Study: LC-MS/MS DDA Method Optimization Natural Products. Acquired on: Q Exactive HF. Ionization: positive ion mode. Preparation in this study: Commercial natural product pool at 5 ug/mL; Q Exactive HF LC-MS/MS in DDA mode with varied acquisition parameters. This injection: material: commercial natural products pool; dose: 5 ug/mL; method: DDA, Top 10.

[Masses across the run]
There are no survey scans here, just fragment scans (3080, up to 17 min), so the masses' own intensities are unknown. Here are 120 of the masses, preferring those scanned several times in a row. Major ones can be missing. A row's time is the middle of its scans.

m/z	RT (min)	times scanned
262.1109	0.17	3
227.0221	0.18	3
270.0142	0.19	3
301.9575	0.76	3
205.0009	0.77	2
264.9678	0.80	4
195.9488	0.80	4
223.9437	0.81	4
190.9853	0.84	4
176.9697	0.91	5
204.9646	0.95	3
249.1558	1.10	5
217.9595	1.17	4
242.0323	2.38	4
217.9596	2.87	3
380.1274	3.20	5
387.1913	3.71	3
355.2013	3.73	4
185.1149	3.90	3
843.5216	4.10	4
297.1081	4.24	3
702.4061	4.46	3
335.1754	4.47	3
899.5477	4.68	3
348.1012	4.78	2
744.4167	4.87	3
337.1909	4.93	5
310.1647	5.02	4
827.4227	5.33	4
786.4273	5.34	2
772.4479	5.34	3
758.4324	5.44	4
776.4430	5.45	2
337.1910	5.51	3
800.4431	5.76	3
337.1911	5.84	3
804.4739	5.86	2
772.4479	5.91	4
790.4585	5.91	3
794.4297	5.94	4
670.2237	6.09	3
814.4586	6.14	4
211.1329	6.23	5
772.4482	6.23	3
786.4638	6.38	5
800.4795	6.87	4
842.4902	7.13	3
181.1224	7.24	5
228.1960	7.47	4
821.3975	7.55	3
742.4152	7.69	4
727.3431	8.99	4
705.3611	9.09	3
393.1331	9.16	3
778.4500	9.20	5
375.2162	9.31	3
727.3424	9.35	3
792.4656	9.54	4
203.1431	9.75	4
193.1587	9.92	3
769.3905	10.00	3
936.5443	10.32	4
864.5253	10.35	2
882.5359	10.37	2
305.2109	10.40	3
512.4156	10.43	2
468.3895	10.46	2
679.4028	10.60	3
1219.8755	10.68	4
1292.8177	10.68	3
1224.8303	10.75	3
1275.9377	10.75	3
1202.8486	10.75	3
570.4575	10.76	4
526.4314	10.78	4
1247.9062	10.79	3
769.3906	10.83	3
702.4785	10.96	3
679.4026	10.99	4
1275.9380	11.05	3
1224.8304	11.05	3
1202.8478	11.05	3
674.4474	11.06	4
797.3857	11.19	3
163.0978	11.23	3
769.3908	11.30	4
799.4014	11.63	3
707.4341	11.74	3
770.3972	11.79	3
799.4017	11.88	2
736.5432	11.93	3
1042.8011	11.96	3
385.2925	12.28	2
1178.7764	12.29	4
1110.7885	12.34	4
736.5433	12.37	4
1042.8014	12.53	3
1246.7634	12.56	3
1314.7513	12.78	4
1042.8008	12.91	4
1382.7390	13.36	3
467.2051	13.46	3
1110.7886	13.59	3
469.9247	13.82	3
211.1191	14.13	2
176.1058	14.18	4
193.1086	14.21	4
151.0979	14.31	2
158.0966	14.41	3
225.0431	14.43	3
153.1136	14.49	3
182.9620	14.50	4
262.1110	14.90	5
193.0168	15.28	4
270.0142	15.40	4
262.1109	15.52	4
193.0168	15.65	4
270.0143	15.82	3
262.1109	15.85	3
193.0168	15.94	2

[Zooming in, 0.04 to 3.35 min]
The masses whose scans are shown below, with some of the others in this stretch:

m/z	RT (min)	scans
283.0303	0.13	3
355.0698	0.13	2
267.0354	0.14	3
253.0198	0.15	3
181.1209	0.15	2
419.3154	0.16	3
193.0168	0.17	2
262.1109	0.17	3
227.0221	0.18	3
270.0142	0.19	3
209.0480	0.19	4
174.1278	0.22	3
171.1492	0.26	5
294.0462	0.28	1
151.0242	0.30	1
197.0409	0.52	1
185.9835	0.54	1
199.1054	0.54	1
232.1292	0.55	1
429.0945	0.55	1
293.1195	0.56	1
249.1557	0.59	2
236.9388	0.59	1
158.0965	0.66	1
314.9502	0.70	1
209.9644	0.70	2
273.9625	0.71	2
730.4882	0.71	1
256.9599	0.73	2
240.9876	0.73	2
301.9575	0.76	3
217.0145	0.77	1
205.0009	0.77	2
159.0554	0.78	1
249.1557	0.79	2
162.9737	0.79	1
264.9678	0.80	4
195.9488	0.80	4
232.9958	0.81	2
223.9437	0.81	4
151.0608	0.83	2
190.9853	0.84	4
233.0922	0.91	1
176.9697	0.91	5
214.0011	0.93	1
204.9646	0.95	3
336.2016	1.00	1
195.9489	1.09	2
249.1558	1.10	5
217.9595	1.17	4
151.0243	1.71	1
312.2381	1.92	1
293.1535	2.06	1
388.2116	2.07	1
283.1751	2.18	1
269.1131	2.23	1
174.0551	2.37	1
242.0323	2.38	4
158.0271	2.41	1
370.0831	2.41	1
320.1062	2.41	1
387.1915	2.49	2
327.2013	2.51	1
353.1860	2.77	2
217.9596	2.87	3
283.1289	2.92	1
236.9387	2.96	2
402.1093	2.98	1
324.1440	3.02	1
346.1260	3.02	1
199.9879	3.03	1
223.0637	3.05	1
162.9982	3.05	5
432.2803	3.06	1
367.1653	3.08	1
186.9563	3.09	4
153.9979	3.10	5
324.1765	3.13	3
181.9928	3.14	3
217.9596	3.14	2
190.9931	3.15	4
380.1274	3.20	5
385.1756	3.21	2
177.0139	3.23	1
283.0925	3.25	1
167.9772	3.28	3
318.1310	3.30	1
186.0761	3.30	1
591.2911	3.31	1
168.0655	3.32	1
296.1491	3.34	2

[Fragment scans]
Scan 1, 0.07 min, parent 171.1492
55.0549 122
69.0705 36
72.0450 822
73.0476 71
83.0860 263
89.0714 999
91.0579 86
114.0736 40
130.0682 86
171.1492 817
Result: Ion C9H19N2O+, likely [M+H]+ of C9H18N2O; structure open. (p = 0.89).
Peak formulas, by exact mass: 171.1492 = C9H19N2O+ (precursor); 89.0714 = C3H9N2O+; 83.0860 = C6H11+; 72.0450 = C3H6NO+; 55.0549 = C4H7+
Ranked candidates for C9H18N2O [M+H]+: 3-Cyclohexyl-1,1-dimethylurea, CN(C)C(=O)NC1CCCCC1: 0.14; none of these: 0.86

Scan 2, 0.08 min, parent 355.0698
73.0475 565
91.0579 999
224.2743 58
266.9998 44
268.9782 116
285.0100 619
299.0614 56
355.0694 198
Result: Likely siloxane background ion. (p = 0.95)

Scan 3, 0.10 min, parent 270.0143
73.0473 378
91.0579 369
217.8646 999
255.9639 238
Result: Likely siloxane background ion. This scan alone may not settle the call. (p = 0.93)

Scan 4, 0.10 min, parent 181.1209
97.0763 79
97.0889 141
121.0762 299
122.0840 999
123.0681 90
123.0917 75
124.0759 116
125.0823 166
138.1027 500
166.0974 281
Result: Low-mass fragments fit 166.0974 C8H12N3O+, 138.1027 C7H12N3+, 125.0823 C5H9N4+, 124.0759 C7H10NO+, 123.0917 C7H11N2+, 121.0762 C7H9N2+.

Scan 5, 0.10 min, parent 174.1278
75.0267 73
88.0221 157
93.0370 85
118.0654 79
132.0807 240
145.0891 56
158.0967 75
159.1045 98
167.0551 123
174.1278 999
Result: Tentatively 2,2,4-Trimethyl-1,2-dihydroquinoline, CC1=CC(C)(C)Nc2ccccc21 or a related isomer (C12H15N, [M+H]+). (p = 0.60).
Peak formulas, by exact mass: 174.1278 = C12H16N+ (precursor); 159.1045 = C11H13N+•; 158.0967 = C11H12N+; 145.0891 = C10H11N+•; 132.0807 = C9H10N+; 118.0654 = C8H8N+
Ranked candidates for C12H15N [M+H]+: 2,2,4-Trimethyl-1,2-dihydroquinoline, CC1=CC(C)(C)Nc2ccccc21: 0.40; none of these: 0.60

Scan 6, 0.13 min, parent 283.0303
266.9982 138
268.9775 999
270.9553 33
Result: Likely inorganic or metal-containing ion. (p = 0.80)

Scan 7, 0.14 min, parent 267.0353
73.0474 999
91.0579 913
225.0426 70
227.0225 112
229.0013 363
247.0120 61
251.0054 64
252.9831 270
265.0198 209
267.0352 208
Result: Likely metal adduct ion. This scan alone may not settle the call. (p = 0.95)

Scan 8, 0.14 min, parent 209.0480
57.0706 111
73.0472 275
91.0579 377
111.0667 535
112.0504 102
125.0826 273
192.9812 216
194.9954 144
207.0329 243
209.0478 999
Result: Likely metal adduct ion. This scan alone may not settle the call. (p = 0.95)

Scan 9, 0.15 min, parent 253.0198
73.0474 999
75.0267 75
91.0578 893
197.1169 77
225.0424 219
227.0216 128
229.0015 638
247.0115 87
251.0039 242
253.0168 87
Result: Probably not a sample metabolite as such: iron adduct ion, FeC7H17O4S+. (p = 0.92)

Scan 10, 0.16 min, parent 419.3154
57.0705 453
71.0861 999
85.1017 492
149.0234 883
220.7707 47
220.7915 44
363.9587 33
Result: Ion C26H43O4+, likely [M+H]+ of C26H42O4; structure open. (p = 0.98).
Peak formulas, by exact mass: 149.0234 = C8H5O3+; 85.1017 = C6H13+; 71.0861 = C5H11+; 57.0705 = C4H9+

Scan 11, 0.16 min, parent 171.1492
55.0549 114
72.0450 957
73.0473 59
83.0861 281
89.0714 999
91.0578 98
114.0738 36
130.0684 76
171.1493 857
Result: Ion C9H19N2O+, likely [M+H]+ of C9H18N2O; structure open. (p = 0.89).
Peak formulas, by exact mass: 171.1493 = C9H19N2O+ (precursor); 89.0714 = C3H9N2O+; 83.0861 = C6H11+; 72.0450 = C3H6NO+; 55.0549 = C4H7+
Ranked candidates for C9H18N2O [M+H]+: 3-Cyclohexyl-1,1-dimethylurea, CN(C)C(=O)NC1CCCCC1: 0.14; none of these: 0.86

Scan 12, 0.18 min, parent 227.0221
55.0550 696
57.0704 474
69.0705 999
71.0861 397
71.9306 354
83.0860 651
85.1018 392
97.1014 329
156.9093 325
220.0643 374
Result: Likely siloxane background ion. This scan alone may not settle the call. (p = 0.93)

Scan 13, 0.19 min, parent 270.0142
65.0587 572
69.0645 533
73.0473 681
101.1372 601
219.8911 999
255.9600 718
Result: Likely siloxane background ion. This scan alone may not settle the call. (p = 0.93)

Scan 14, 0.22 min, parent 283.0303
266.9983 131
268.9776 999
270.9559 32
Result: Likely inorganic or metal-containing ion. (p = 0.80)

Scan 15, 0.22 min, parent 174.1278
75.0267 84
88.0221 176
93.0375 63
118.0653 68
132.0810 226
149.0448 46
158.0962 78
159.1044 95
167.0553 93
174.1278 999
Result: Tentatively 2,2,4-Trimethyl-1,2-dihydroquinoline, CC1=CC(C)(C)Nc2ccccc21 or a related isomer (C12H15N, [M+H]+). (p = 0.61).
Peak formulas, by exact mass: 174.1278 = C12H16N+ (precursor); 159.1044 = C11H13N+•; 158.0962 = C11H12N+; 132.0810 = C9H10N+; 118.0653 = C8H8N+
Ranked candidates for C12H15N [M+H]+: 2,2,4-Trimethyl-1,2-dihydroquinoline, CC1=CC(C)(C)Nc2ccccc21: 0.40; none of these: 0.60

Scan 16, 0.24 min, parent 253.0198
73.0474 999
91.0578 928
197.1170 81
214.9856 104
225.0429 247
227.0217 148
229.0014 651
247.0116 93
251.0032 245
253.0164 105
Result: Probably not a sample metabolite as such: iron adduct ion, FeC7H17O4S+. (p = 0.92)

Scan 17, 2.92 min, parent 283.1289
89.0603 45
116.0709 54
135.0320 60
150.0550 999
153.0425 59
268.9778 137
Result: Tentative composition C13H19N2O5+. (p = 0.60).
Peak formulas, by exact mass: 150.0550 = C8H8NO2+; 116.0709 = C5H10NO2+; 89.0603 = C4H9O2+

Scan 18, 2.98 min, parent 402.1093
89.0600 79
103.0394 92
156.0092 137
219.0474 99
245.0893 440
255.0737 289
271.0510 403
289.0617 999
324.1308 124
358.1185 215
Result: Tentative composition C17H21N3NaO5S+. (p = 0.82).
Peak formulas, by exact mass: 289.0617 = C12H14N2NaO3S+; 271.0510 = C12H12N2NaO2S+; 255.0737 = C12H12N2NaO3+; 245.0893 = C11H14N2NaO3+; 219.0474 = C12H11O2S+; 156.0092 = C4H7NNaO2S+; 103.0394 = C4H7O3+

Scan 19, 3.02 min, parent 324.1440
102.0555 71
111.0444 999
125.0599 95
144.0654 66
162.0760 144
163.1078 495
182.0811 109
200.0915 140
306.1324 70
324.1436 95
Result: Tentative composition C16H22NO6+. (p = 0.70).
Peak formulas, by exact mass: 324.1436 = C16H22NO6+ (precursor); 200.0915 = C9H14NO4+; 182.0811 = C9H12NO3+; 162.0760 = C6H12NO4+; 144.0654 = C6H10NO3+; 125.0599 = C7H9O2+; 111.0444 = C6H7O2+; 102.0555 = C4H8NO2+

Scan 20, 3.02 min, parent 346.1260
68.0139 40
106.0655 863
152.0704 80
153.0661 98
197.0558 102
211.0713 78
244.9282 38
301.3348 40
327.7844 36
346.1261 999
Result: Tentative composition C16H21NNaO6+. Another ion of the same compound would help confirm this. (p = 0.69).
Peak formulas, by exact mass: 346.1261 = C16H21NNaO6+ (precursor); 152.0704 = C8H10NO2+; 106.0655 = C7H8N+; 68.0139 = C3H2NO+

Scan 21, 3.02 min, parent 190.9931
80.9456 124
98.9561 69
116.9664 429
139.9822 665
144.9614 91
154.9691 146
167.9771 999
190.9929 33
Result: Likely inorganic or metal-containing ion. (p = 0.80)

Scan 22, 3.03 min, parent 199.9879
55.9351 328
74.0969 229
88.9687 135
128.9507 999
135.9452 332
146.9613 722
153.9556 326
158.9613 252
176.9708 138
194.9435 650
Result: Likely inorganic or metal-containing ion. (p = 0.80)

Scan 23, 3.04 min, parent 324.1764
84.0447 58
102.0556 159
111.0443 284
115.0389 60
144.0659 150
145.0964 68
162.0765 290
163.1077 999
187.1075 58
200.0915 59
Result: Ion C12H26N3O7+, likely [M+H]+ of C12H25N3O7; structure open. (p = 0.97).
Peak formulas, by exact mass: 200.0915 = C9H14NO4+; 187.1075 = C8H15N2O3+; 163.1077 = C6H15N2O3+; 162.0765 = C6H12NO4+; 145.0964 = C6H13N2O2+; 144.0659 = C6H10NO3+; 115.0389 = C5H7O3+; 111.0443 = C6H7O2+; 102.0556 = C4H8NO2+; 84.0447 = C4H6NO+
Ranked candidates for C12H25N3O7 [M+H]+: 4-O-(6-Amino-6-deoxy-glucopyranosyl)-2-deoxy-streptamine, NCC1OC(OC2C(N)CC(N)C(O)C2O)C(O)C(O)C1O: 0.27; Paromamine, NC1CC(N)C(OC2OC(CO)C(O)C(O)C2N)C(O)C1O: 0.21; Tobramycin, fragment AB or degraded, NC1CC(N)C(OC2OC(CO)C(O)C(N)C2O)C(O)C1O: 0.10; none of these: 0.42

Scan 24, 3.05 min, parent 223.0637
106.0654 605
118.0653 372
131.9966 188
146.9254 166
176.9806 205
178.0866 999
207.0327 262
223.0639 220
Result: Low-mass fragments fit 118.0653 C8H8N+, 106.0654 C7H8N+.

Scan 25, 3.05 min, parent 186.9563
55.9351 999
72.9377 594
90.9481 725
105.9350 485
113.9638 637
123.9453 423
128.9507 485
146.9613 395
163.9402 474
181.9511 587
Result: Likely inorganic or metal-containing ion. (p = 0.80)

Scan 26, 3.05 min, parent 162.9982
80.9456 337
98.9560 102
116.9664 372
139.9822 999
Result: Likely inorganic or metal-containing ion. (p = 0.80)

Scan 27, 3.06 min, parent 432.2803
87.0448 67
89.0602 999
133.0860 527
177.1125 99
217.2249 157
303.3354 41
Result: [M+NH4]+ of C18H38O10, probably Nonaethylene glycol, OCCOCCOCCOCCOCCOCCOCCOCCOCCO. (p = 0.85). Likely class: Organooxygen compounds.
Peak formulas, by exact mass: 177.1125 = C8H17O4+; 133.0860 = C6H13O3+; 89.0602 = C4H9O2+; 87.0448 = C4H7O2+
Ranked candidates for C18H38O10 [M+NH4]+: Nonaethylene glycol, OCCOCCOCCOCCOCCOCCOCCOCCOCCO: 0.85; none of these: 0.15

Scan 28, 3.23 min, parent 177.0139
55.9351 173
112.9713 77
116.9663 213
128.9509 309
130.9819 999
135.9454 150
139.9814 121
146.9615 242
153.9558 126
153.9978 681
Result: Likely inorganic or metal-containing ion. (p = 0.80)

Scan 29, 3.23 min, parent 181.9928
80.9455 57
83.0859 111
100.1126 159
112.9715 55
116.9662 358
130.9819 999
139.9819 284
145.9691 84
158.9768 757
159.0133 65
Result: Likely inorganic or metal-containing ion. (p = 0.80)

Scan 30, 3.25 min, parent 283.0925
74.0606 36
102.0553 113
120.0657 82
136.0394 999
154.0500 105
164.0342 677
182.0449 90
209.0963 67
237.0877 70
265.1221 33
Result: Tentatively N-(3-formamido-2-hydroxybenzoyl)-l-threonine, CC(O)C(NC(=O)c1cccc(NC=O)c1O)C(=O)O or a related isomer (C12H14N2O6, [M+H]+). (p = 0.51).
Peak formulas, by exact mass: 237.0877 = C11H13N2O4+; 182.0449 = C8H8NO4+; 164.0342 = C8H6NO3+; 154.0500 = C7H8NO3+; 136.0394 = C7H6NO2+; 120.0657 = C4H10NO3+; 102.0553 = C4H8NO2+
Ranked candidates for C12H14N2O6 [M+H]+: N-(3-formamido-2-hydroxybenzoyl)-l-threonine, CC(O)C(NC(=O)c1cccc(NC=O)c1O)C(=O)O: 0.37; COC(=O)C(CO)NC(=O)c1cccc(NC=O)c1O: 0.05; CC(OC(=O)c1cccc(NC=O)c1O)C(N)C(=O)O (in silico): 0.04; none of these: 0.54

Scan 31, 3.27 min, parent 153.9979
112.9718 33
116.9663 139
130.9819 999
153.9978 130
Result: Likely inorganic or metal-containing ion. (p = 0.80)

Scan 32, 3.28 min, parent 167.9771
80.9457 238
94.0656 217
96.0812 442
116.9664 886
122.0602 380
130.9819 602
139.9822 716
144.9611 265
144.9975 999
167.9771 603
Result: Likely inorganic or metal-containing ion. This scan alone may not settle the call. (p = 0.78)

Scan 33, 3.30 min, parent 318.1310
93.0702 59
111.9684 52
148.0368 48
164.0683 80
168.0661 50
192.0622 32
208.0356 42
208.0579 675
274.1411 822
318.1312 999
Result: Tentatively CC12OC(=O)C1(C(O)C1C=CCCC1)NC(=O)C2CCO (C15H21NO5, [M+Na]+). (p = 0.66).
Peak formulas, by exact mass: 318.1312 = C15H21NNaO5+ (precursor); 274.1411 = C14H21NNaO3+; 208.0579 = C8H11NNaO4+; 168.0661 = C8H10NO3+; 164.0683 = C7H11NNaO2+; 148.0368 = C6H7NNaO2+; 93.0702 = C7H9+
Ranked candidates for C15H21NO5 [M+Na]+: CC12OC(=O)C1(C(O)C1C=CCCC1)NC(=O)C2CCO: 0.66; CC12OCCC1C(=O)NC2(C(=O)O)C(O)C1C=CCCC1: 0.05; none of these: 0.29

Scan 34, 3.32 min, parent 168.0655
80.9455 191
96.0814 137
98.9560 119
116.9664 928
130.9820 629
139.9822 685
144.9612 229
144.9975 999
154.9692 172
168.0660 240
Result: Ion formula C8H10NO3+; adduct and structure open. Another ion of the same compound would help confirm this. Some main peaks are unassigned, so the spectrum may be mixed.

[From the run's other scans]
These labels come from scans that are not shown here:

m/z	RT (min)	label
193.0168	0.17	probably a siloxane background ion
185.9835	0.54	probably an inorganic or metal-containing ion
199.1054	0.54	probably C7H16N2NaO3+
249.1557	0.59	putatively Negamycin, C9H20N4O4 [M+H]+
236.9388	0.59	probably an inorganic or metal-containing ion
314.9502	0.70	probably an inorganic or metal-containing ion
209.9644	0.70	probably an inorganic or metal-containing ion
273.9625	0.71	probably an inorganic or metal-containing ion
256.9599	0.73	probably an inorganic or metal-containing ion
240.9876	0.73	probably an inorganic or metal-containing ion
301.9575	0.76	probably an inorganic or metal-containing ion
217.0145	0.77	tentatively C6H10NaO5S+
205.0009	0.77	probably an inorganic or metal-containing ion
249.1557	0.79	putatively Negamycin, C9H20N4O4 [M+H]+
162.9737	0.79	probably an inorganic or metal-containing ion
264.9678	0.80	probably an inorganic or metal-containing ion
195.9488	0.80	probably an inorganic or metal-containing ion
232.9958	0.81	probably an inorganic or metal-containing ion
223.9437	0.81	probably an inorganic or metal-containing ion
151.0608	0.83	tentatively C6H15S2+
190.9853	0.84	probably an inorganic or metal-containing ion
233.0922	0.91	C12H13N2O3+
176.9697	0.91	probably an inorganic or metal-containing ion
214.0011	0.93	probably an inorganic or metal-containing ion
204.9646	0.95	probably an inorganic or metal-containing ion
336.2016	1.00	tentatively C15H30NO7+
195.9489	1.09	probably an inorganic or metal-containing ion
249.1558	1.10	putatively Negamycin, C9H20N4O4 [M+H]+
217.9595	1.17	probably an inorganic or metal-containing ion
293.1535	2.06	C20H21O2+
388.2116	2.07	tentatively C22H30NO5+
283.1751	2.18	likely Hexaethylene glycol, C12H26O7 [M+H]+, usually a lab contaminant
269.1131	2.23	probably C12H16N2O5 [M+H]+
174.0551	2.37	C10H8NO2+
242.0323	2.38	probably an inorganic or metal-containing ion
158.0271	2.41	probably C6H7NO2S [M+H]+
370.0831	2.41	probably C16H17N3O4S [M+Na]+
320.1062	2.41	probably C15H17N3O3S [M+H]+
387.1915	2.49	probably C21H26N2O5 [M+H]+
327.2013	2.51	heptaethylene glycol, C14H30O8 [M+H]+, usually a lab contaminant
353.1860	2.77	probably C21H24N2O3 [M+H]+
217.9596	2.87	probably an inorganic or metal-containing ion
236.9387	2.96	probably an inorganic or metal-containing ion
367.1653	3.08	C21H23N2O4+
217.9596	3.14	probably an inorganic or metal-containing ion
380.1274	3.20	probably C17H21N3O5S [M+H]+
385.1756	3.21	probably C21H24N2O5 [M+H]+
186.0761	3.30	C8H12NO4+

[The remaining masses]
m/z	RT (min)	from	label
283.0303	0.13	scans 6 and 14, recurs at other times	probably an inorganic or metal-containing ion (perhaps background, or a peak's tail)
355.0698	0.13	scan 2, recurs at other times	probably a siloxane background ion (perhaps background, or a peak's tail)
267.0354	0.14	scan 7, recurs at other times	probably a metal adduct ion (perhaps background, or a peak's tail)
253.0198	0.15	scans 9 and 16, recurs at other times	probably an iron adduct ion (perhaps background, or a peak's tail)
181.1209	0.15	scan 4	not assigned
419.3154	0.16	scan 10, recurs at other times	probably C26H42O4 [M+H]+ (perhaps background, or a peak's tail)
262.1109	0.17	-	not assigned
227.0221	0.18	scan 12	probably a siloxane background ion
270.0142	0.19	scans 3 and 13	probably a siloxane background ion
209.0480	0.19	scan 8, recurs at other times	probably a metal adduct ion (perhaps background, or a peak's tail)
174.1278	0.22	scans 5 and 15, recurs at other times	tentatively 2,2,4-Trimethyl-1,2-dihydroquinoline or an isomer, C12H15N [M+H]+, usually a lab contaminant (perhaps background, or a peak's tail)
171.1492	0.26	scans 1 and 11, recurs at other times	probably C9H18N2O [M+H]+ (perhaps background, or a peak's tail)
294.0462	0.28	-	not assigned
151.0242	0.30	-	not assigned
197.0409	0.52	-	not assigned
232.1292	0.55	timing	probably [M+H-NH3]+ of the molecule that gives 249.1557 (putatively Negamycin)
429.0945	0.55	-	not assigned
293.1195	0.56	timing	probably [M+2Na-H]+ of the molecule that gives 249.1557 (putatively Negamycin)
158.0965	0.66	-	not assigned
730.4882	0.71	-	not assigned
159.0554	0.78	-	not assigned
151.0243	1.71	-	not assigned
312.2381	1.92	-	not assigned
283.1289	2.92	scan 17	tentatively C13H19N2O5+
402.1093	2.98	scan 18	tentatively C17H21N3NaO5S+
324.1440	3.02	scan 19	tentatively C16H22NO6+
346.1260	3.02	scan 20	tentatively C16H21NNaO6+
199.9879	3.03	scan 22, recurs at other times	probably an inorganic or metal-containing ion (perhaps background, or a peak's tail)
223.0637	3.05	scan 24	not assigned
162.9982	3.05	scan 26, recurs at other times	probably an inorganic or metal-containing ion (perhaps background, or a peak's tail)
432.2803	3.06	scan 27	likely Nonaethylene glycol, C18H38O10 [M+NH4]+, usually a lab contaminant
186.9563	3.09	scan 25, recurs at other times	probably an inorganic or metal-containing ion (perhaps background, or a peak's tail)
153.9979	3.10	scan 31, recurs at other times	probably an inorganic or metal-containing ion (perhaps background, or a peak's tail)
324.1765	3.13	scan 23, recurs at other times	probably C12H25N3O7 [M+H]+ (perhaps background, or a peak's tail)
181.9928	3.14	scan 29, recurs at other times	probably an inorganic or metal-containing ion (perhaps background, or a peak's tail)
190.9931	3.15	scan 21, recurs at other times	probably an inorganic or metal-containing ion (perhaps background, or a peak's tail)
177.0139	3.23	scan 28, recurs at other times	probably an inorganic or metal-containing ion (perhaps background, or a peak's tail)
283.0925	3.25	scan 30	tentatively N-(3-formamido-2-hydroxybenzoyl)-l-threonine or an isomer, C12H14N2O6 [M+H]+
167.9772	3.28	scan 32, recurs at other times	probably an inorganic or metal-containing ion (perhaps background, or a peak's tail)
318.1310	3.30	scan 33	tentatively CC12OC(=O)C1(C(O)C1C=CCCC1)NC(=O)C2CCO, C15H21NO5 [M+Na]+
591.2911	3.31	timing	probably [2M+H]+ of the molecule that gives 318.1310 (tentatively CC12OC(=O)C1(C(O)C1C=CCCC1)NC(=O)C2CCO)
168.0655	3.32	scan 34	probably C8H10NO3+ (the spectrum may be mixed)
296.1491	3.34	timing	probably [M+H]+ of the molecule that gives 318.1310 (tentatively CC12OC(=O)C1(C(O)C1C=CCCC1)NC(=O)C2CCO)

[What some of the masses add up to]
- At 0.59 min, 3 masses probably come from one molecule, putatively Negamycin (C9H20N4O4): 249.1557 [M+H]+, 293.1195 [M+2Na-H]+ and 232.1292 [M+H-NH3]+.
- At 3.30 min, 3 masses probably come from one molecule, tentatively CC12OC(=O)C1(C(O)C1C=CCCC1)NC(=O)C2CCO (C15H21NO5): 318.1310 [M+Na]+, 296.1491 [M+H]+ and 591.2911 [2M+H]+.